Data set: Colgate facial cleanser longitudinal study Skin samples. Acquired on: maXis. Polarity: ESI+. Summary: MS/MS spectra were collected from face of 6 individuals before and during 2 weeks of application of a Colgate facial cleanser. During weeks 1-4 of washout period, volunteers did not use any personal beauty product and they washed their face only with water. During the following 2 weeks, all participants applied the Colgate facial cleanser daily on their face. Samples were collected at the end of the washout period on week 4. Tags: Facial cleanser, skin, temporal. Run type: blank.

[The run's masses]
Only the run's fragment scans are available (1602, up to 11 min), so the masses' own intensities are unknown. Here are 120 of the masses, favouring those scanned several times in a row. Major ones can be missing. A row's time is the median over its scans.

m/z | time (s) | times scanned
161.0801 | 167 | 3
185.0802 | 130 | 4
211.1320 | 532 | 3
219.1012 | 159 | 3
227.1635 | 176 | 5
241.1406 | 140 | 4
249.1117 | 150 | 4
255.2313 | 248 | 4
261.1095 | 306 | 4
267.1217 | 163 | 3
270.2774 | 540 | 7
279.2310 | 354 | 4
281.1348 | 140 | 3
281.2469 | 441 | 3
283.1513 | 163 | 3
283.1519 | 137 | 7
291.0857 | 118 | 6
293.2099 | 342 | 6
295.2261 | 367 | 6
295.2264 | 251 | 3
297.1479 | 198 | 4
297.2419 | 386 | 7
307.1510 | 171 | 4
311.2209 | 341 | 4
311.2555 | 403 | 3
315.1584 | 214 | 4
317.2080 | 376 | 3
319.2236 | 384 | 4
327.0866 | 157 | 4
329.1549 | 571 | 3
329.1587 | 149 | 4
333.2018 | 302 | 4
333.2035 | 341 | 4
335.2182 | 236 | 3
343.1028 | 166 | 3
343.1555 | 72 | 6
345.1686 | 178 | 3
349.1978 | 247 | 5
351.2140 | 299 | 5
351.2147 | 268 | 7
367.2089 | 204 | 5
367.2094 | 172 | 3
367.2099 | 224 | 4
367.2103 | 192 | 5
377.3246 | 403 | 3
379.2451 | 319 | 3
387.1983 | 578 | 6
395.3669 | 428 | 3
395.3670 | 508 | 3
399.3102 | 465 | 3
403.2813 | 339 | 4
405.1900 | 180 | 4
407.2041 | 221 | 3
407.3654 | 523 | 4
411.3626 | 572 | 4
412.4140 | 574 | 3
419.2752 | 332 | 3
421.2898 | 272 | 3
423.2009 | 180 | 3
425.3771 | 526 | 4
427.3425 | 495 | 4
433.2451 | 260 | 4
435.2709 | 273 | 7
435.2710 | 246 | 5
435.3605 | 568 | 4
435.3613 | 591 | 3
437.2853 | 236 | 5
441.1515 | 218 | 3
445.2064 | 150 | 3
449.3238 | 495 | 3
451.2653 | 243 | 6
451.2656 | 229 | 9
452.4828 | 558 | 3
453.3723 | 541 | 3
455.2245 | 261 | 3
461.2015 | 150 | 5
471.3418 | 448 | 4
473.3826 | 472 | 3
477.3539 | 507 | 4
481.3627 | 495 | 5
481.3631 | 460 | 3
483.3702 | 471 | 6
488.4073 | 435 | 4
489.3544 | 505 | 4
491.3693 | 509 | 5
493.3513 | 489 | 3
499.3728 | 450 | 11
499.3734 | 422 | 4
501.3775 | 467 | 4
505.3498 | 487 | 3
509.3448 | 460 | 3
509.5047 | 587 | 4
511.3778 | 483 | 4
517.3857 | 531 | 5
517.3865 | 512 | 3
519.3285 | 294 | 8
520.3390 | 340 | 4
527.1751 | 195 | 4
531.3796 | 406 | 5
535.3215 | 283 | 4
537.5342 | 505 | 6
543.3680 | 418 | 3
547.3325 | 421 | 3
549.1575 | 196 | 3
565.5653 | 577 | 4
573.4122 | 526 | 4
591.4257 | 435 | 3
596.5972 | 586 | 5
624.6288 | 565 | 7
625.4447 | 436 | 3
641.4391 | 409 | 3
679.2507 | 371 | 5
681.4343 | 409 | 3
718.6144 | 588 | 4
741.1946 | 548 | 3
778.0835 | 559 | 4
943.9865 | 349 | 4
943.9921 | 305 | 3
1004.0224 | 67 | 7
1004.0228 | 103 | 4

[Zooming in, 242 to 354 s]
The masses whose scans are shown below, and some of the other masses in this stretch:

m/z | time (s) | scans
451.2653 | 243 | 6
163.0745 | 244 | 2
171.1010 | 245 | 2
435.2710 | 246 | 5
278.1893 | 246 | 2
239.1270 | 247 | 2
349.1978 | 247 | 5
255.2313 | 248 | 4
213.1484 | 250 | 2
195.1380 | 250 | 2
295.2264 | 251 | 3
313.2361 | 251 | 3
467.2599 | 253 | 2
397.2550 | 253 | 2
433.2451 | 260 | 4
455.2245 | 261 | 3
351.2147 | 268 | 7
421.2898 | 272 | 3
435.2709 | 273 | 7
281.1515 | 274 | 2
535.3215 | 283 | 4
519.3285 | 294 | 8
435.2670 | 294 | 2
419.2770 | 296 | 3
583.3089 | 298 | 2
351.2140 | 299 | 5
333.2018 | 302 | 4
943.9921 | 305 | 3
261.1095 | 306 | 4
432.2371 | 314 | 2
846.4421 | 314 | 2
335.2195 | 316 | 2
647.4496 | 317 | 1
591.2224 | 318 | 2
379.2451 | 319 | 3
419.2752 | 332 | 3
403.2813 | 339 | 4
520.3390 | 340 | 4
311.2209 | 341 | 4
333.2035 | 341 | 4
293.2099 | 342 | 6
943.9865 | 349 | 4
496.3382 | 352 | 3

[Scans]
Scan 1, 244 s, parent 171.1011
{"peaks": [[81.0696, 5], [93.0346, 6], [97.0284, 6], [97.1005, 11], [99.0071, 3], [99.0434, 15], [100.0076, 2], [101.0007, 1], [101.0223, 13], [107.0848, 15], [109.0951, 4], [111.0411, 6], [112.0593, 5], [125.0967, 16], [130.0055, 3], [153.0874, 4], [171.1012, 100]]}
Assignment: The ion is C9H15O3+. (p = 1.00).
Peak assignments:
- m/z 171.1012 C9H15O3+ (precursor)
- m/z 125.0967 C8H13O+
- m/z 107.0848 C8H11+
- m/z 101.0223 C4H5O3+
- m/z 99.0434 C5H7O2+
- m/z 99.0071 C4H3O3+
- m/z 97.1005 C7H13+
- m/z 97.0284 C5H5O2+
- m/z 93.0346 C6H5O+
- m/z 81.0696 C6H9+

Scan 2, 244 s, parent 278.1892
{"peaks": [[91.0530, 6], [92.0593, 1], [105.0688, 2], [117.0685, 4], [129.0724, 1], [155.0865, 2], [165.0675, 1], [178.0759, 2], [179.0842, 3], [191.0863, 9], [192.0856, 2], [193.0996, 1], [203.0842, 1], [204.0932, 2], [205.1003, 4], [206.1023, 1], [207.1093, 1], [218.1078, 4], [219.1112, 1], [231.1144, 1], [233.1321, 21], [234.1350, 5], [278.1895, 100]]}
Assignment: The ion is C20H24N+. (p = 1.00). Class: Dibenzocycloheptenes.
Peak assignments:
- m/z 278.1895 C20H24N+ (precursor)
- m/z 233.1321 C18H17+
- m/z 205.1003 C16H13+
- m/z 191.0863 C15H11+
- m/z 179.0842 C14H11+
- m/z 155.0865 C12H11+
- m/z 117.0685 C9H9+
- m/z 105.0688 C8H9+
- m/z 91.0530 C7H7+

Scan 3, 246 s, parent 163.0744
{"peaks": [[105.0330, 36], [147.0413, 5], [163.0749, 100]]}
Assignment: The ion is C10H11O2+. Possibly formed in the source. (p = 1.00).
Peak assignments:
- m/z 163.0749 C10H11O2+ (precursor)
- m/z 105.0330 C7H5O+

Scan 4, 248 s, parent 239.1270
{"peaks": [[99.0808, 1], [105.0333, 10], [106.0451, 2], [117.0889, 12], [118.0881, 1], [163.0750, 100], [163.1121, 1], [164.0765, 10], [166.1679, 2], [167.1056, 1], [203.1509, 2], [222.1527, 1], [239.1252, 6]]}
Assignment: Ion C13H19O4+, likely [M+H]+ of C13H18O4; structure open. (p = 0.98). Class: Benzene and substituted derivatives.
Peak assignments:
- m/z 239.1252 C13H19O4+ (precursor)
- m/z 163.0750 C10H11O2+
- m/z 105.0333 C7H5O+

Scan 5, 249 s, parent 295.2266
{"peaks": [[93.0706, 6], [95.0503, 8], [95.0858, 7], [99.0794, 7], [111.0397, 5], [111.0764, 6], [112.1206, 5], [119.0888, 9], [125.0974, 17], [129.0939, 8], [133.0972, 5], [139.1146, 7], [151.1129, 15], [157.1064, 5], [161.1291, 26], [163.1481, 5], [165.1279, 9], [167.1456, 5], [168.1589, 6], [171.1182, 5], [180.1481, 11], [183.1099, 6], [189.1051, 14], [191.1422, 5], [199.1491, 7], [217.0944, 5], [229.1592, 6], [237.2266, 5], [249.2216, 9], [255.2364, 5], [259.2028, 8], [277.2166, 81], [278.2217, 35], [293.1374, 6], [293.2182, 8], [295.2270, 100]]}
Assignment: The ion is C18H31O3+. (p = 1.00).
Ranked candidates for C18H30O3 [M+H]+:
- 8-(5-hexylfuran-2-yl)octanoic acid, CCCCCCc1ccc(CCCCCCCC(=O)O)o1 (0.10)
- something else (0.90)
Peak assignments:
- m/z 295.2270 C18H31O3+ (precursor)
- m/z 277.2166 C18H29O2+
- m/z 249.2216 C17H29O+
- m/z 229.1592 C16H21O+
- m/z 199.1491 C15H19+
- m/z 191.1422 C13H19O+
- m/z 165.1279 C11H17O+
- m/z 163.1481 C12H19+
- m/z 99.0794 C6H11O+
- m/z 95.0858 C7H11+
- m/z 95.0503 C6H7O+
- m/z 93.0706 C7H9+

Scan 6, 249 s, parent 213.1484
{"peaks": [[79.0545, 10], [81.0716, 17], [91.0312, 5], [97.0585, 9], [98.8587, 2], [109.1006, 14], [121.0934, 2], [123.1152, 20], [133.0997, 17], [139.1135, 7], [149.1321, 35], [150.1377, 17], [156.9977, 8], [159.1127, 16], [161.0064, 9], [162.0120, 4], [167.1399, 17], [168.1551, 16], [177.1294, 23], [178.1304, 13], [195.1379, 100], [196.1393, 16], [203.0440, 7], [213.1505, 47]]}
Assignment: Ion C12H21O3+, likely [M+H]+ of C12H20O3; structure open. (p = 0.92).
Ranked candidates for C12H20O3 [M+H]+:
- 3-hexyl-4-[(2R)-2-hydroxypropyl]oxet-2-one, CCCCCCC1=C(CC(C)O)OC1=O (0.05)
- something else (0.95)
Peak assignments:
- m/z 213.1505 C12H21O3+ (precursor)
- m/z 195.1379 C12H19O2+
- m/z 149.1321 C11H17+
- m/z 133.0997 C10H13+
- m/z 109.1006 C8H13+
- m/z 79.0545 C6H7+

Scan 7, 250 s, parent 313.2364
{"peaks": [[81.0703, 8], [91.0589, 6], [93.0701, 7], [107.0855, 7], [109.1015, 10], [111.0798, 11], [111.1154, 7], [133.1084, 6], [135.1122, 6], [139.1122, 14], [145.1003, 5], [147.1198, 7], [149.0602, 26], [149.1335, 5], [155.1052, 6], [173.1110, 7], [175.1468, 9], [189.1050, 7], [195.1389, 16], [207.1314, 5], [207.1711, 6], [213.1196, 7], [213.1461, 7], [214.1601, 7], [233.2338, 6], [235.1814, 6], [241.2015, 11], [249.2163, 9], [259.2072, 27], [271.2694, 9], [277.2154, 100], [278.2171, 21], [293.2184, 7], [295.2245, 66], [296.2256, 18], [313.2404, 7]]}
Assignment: The ion is C18H33O4+. (p = 0.99).
Peak assignments:
- m/z 313.2404 C18H33O4+ (precursor)
- m/z 295.2245 C18H31O3+
- m/z 277.2154 C18H29O2+
- m/z 259.2072 C18H27O+
- m/z 195.1389 C12H19O2+
- m/z 155.1052 C9H15O2+
- m/z 149.1335 C11H17+
- m/z 149.0602 C9H9O2+
- m/z 145.1003 C11H13+
- m/z 139.1122 C9H15O+
- m/z 111.1154 C8H15+
- m/z 111.0798 C7H11O+
- m/z 109.1015 C8H13+
- m/z 107.0855 C8H11+
- m/z 93.0701 C7H9+
- m/z 81.0703 C6H9+

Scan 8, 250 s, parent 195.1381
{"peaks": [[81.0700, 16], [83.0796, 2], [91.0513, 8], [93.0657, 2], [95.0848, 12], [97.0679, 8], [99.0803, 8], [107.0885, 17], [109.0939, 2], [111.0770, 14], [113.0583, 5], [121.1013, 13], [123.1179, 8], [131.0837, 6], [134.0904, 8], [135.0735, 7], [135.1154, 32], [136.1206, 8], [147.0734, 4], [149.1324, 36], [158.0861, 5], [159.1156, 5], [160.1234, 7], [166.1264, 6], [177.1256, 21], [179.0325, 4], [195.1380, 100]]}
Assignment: The ion is C12H19O2+. (p = 1.00).
Peak assignments:
- m/z 195.1380 C12H19O2+ (precursor)
- m/z 177.1256 C12H17O+
- m/z 159.1156 C12H15+
- m/z 149.1324 C11H17+
- m/z 135.1154 C10H15+
- m/z 123.1179 C9H15+
- m/z 121.1013 C9H13+
- m/z 113.0583 C6H9O2+
- m/z 99.0803 C6H11O+
- m/z 95.0848 C7H11+
- m/z 81.0700 C6H9+

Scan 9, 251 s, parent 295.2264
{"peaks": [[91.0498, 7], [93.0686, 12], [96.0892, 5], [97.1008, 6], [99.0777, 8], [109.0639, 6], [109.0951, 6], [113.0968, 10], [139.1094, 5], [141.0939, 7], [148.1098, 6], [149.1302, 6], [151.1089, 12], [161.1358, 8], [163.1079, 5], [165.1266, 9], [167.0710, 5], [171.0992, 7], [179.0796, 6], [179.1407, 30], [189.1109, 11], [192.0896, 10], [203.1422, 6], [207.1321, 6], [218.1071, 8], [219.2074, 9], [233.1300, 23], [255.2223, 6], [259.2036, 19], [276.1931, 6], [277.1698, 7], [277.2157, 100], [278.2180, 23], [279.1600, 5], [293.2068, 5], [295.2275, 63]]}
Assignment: The ion is C18H31O3+. (p = 1.00).
Peak assignments:
- m/z 295.2275 C18H31O3+ (precursor)
- m/z 277.2157 C18H29O2+
- m/z 259.2036 C18H27O+
- m/z 167.0710 C9H11O3+
- m/z 165.1266 C11H17O+
- m/z 113.0968 C7H13O+
- m/z 109.0639 C7H9O+
- m/z 97.1008 C7H13+
- m/z 93.0686 C7H9+

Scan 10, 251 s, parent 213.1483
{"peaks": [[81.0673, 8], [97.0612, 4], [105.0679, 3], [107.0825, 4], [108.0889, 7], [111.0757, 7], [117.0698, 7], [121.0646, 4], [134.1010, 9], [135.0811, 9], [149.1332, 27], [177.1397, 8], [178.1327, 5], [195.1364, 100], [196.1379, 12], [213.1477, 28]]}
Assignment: Ion C12H21O3+, likely [M+H]+ of C12H20O3; structure open. (p = 0.93).
Peak assignments:
- m/z 213.1477 C12H21O3+ (precursor)
- m/z 195.1364 C12H19O2+
- m/z 149.1332 C11H17+
- m/z 135.0811 C9H11O+
- m/z 117.0698 C9H9+

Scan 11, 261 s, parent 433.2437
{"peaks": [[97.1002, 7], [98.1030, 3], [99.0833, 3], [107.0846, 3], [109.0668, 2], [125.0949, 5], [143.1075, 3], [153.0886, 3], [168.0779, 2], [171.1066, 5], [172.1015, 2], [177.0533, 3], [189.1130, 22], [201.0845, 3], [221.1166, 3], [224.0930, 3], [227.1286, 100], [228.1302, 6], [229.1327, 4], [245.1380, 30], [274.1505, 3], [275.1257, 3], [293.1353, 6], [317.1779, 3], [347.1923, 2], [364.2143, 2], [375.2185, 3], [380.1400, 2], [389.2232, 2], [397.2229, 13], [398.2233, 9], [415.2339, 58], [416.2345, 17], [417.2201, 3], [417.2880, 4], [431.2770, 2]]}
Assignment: Tentative composition C21H37O9+.
Peak assignments:
- m/z 415.2339 C21H35O8+
- m/z 397.2229 C21H33O7+
- m/z 245.1380 C12H21O5+
- m/z 227.1286 C12H19O4+
- m/z 189.1130 C9H17O4+
- m/z 125.0949 C8H13O+
- m/z 97.1002 C7H13+

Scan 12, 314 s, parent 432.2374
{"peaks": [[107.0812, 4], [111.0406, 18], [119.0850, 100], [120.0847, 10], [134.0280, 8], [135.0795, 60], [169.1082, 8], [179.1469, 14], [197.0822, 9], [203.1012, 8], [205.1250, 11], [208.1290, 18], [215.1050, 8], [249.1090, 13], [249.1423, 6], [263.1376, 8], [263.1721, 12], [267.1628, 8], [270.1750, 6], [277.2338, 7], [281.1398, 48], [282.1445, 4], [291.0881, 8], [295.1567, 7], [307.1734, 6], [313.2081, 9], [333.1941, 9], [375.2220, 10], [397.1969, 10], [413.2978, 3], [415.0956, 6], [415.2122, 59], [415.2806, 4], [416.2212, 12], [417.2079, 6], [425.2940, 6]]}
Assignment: The ion is C24H34NO6+. (p = 0.92).
Peak assignments:
- m/z 415.2122 C24H31O6+
- m/z 291.0881 C15H15O6+
- m/z 215.1050 C14H15O2+
- m/z 135.0795 C9H11O+
- m/z 119.0850 C9H11+

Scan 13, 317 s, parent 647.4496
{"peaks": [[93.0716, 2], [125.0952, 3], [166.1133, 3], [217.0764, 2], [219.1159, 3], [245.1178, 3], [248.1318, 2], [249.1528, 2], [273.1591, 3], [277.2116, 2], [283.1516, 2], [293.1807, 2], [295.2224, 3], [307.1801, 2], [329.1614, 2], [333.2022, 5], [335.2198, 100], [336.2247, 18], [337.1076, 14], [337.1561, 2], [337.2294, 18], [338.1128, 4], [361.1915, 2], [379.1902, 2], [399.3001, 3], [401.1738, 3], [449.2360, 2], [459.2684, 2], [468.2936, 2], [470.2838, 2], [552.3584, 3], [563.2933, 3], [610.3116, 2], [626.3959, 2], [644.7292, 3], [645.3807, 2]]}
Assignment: The ion is C36H64NaO8+. (p = 0.98).
Peak assignments:
- m/z 333.2022 C18H30NaO4+

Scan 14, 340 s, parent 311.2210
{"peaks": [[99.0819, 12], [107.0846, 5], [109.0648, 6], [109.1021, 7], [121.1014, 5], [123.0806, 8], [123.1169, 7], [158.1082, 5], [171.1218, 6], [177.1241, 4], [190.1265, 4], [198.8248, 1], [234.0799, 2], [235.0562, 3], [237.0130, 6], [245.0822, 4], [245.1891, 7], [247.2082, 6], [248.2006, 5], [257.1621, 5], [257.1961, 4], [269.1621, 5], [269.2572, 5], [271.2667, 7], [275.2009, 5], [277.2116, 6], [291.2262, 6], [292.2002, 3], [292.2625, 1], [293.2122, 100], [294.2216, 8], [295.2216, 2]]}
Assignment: Ion C18H31O4+, likely [M+H]+ of C18H30O4; structure open. (p = 0.91).
Peak assignments:
- m/z 293.2122 C18H29O3+
- m/z 275.2009 C18H27O2+
- m/z 245.1891 C17H25O+
- m/z 123.1169 C9H15+
- m/z 123.0806 C8H11O+
- m/z 121.1014 C9H13+
- m/z 109.1021 C8H13+
- m/z 109.0648 C7H9O+
- m/z 107.0846 C8H11+

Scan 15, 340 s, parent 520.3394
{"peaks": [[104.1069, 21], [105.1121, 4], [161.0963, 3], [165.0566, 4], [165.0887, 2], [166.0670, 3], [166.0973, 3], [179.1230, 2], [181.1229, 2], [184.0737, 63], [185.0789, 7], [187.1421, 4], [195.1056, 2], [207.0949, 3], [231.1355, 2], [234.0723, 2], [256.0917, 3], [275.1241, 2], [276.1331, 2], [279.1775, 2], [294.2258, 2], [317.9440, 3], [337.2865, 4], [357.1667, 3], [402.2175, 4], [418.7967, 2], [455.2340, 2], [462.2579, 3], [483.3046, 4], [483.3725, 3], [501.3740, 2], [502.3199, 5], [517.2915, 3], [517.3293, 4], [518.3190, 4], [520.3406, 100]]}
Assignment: lysophosphatidylcholine; LPC 18:2; C26H50NO7P; [M+H]+.
Peak assignments:
- m/z 520.3406 C26H51NO7P+ (precursor)
- m/z 462.2579 C22H41NO7P+
- m/z 184.0737 C5H15NO4P+
- m/z 161.0963 C11H13O+
- m/z 104.1069 C5H14NO+

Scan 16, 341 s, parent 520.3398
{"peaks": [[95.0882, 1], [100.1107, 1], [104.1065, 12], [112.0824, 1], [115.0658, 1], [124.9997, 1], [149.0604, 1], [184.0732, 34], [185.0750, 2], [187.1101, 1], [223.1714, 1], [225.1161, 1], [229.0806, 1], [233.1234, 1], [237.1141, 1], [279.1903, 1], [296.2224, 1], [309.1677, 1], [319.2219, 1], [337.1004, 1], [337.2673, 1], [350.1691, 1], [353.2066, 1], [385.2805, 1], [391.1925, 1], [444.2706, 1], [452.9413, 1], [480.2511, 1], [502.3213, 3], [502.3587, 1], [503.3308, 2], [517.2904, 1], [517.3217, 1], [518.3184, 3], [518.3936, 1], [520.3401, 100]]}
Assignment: LPC 18:2, C26H50NO7P, [M+H]+; lysophosphatidylcholine by its class-specific fragments.
Peak assignments:
- m/z 520.3401 C26H51NO7P+ (precursor)
- m/z 184.0732 C5H15NO4P+
- m/z 104.1065 C5H14NO+

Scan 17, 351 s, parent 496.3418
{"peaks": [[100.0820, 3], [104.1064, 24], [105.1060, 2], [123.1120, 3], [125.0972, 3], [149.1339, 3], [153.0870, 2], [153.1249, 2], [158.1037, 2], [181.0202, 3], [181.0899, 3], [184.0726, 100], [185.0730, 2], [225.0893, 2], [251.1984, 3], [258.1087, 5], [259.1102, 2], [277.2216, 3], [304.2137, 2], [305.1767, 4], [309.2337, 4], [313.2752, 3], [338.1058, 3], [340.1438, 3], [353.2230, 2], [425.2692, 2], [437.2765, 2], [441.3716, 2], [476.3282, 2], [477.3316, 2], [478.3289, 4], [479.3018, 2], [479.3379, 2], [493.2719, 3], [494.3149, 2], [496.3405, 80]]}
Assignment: Fragments are those of a lysophosphatidylcholine. Mass fits LPC 16:0, C24H50NO7P, as [M+H]+.
Peak assignments:
- m/z 496.3405 C24H51NO7P+ (precursor)
- m/z 258.1087 C8H21NO6P+
- m/z 184.0726 C5H15NO4P+
- m/z 104.1064 C5H14NO+

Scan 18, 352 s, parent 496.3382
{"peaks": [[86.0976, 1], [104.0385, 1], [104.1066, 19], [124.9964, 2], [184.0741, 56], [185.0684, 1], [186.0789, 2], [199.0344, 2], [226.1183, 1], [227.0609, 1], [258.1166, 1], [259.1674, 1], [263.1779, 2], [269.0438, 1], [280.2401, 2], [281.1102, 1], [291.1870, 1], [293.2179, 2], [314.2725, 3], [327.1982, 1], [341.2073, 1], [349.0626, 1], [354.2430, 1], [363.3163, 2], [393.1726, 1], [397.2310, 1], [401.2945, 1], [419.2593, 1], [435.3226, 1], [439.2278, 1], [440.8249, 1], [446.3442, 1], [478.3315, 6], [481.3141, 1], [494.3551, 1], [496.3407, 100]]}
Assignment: Lipid: LPC 16:0 (C24H50NO7P, [M+H]+).
Peak assignments:
- m/z 496.3407 C24H51NO7P+ (precursor)
- m/z 478.3315 C24H49NO6P+
- m/z 104.1066 C5H14NO+

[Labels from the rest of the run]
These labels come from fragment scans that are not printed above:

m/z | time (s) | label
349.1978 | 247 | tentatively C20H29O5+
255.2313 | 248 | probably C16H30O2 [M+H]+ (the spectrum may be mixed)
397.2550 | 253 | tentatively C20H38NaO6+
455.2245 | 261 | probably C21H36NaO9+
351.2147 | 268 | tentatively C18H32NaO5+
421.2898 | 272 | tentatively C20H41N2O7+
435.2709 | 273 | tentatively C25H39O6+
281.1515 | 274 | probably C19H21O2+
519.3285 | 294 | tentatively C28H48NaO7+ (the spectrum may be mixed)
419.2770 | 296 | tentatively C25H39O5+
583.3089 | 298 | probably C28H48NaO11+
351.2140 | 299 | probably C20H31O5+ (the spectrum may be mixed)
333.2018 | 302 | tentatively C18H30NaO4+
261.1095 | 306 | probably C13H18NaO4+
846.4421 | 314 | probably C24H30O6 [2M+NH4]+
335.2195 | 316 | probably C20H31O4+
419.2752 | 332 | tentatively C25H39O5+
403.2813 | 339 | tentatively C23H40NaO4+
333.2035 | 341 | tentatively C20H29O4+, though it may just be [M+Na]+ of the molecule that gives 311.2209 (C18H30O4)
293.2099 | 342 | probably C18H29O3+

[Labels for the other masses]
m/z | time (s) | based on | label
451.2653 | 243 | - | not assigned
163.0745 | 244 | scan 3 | C10H11O2+
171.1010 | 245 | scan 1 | C9H15O3+
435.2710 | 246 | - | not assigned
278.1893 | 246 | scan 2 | C20H24N+
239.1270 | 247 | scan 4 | probably C13H18O4 [M+H]+
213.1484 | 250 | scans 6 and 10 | probably C12H20O3 [M+H]+
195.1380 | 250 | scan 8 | C12H19O2+
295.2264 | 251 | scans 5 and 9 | C18H31O3+
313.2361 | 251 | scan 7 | C18H33O4+
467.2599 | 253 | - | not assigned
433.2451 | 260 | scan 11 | tentatively C21H37O9+
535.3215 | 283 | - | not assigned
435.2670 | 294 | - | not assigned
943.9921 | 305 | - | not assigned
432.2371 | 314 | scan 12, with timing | probably [M+NH4]+ of the molecule that gives 846.4421 (C24H30O6)
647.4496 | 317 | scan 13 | C36H64NaO8+
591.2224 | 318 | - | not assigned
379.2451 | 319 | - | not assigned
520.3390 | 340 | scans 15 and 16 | LPC 18:2, C26H50NO7P [M+H]+
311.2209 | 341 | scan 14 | probably C18H30O4 [M+H]+
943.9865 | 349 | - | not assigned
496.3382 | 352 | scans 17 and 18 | LPC 16:0, C24H50NO7P [M+H]+

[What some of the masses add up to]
- At 314 s, 2 masses probably come from one molecule, C24H30O6: 846.4421 [2M+NH4]+ and 432.2371 [M+NH4]+.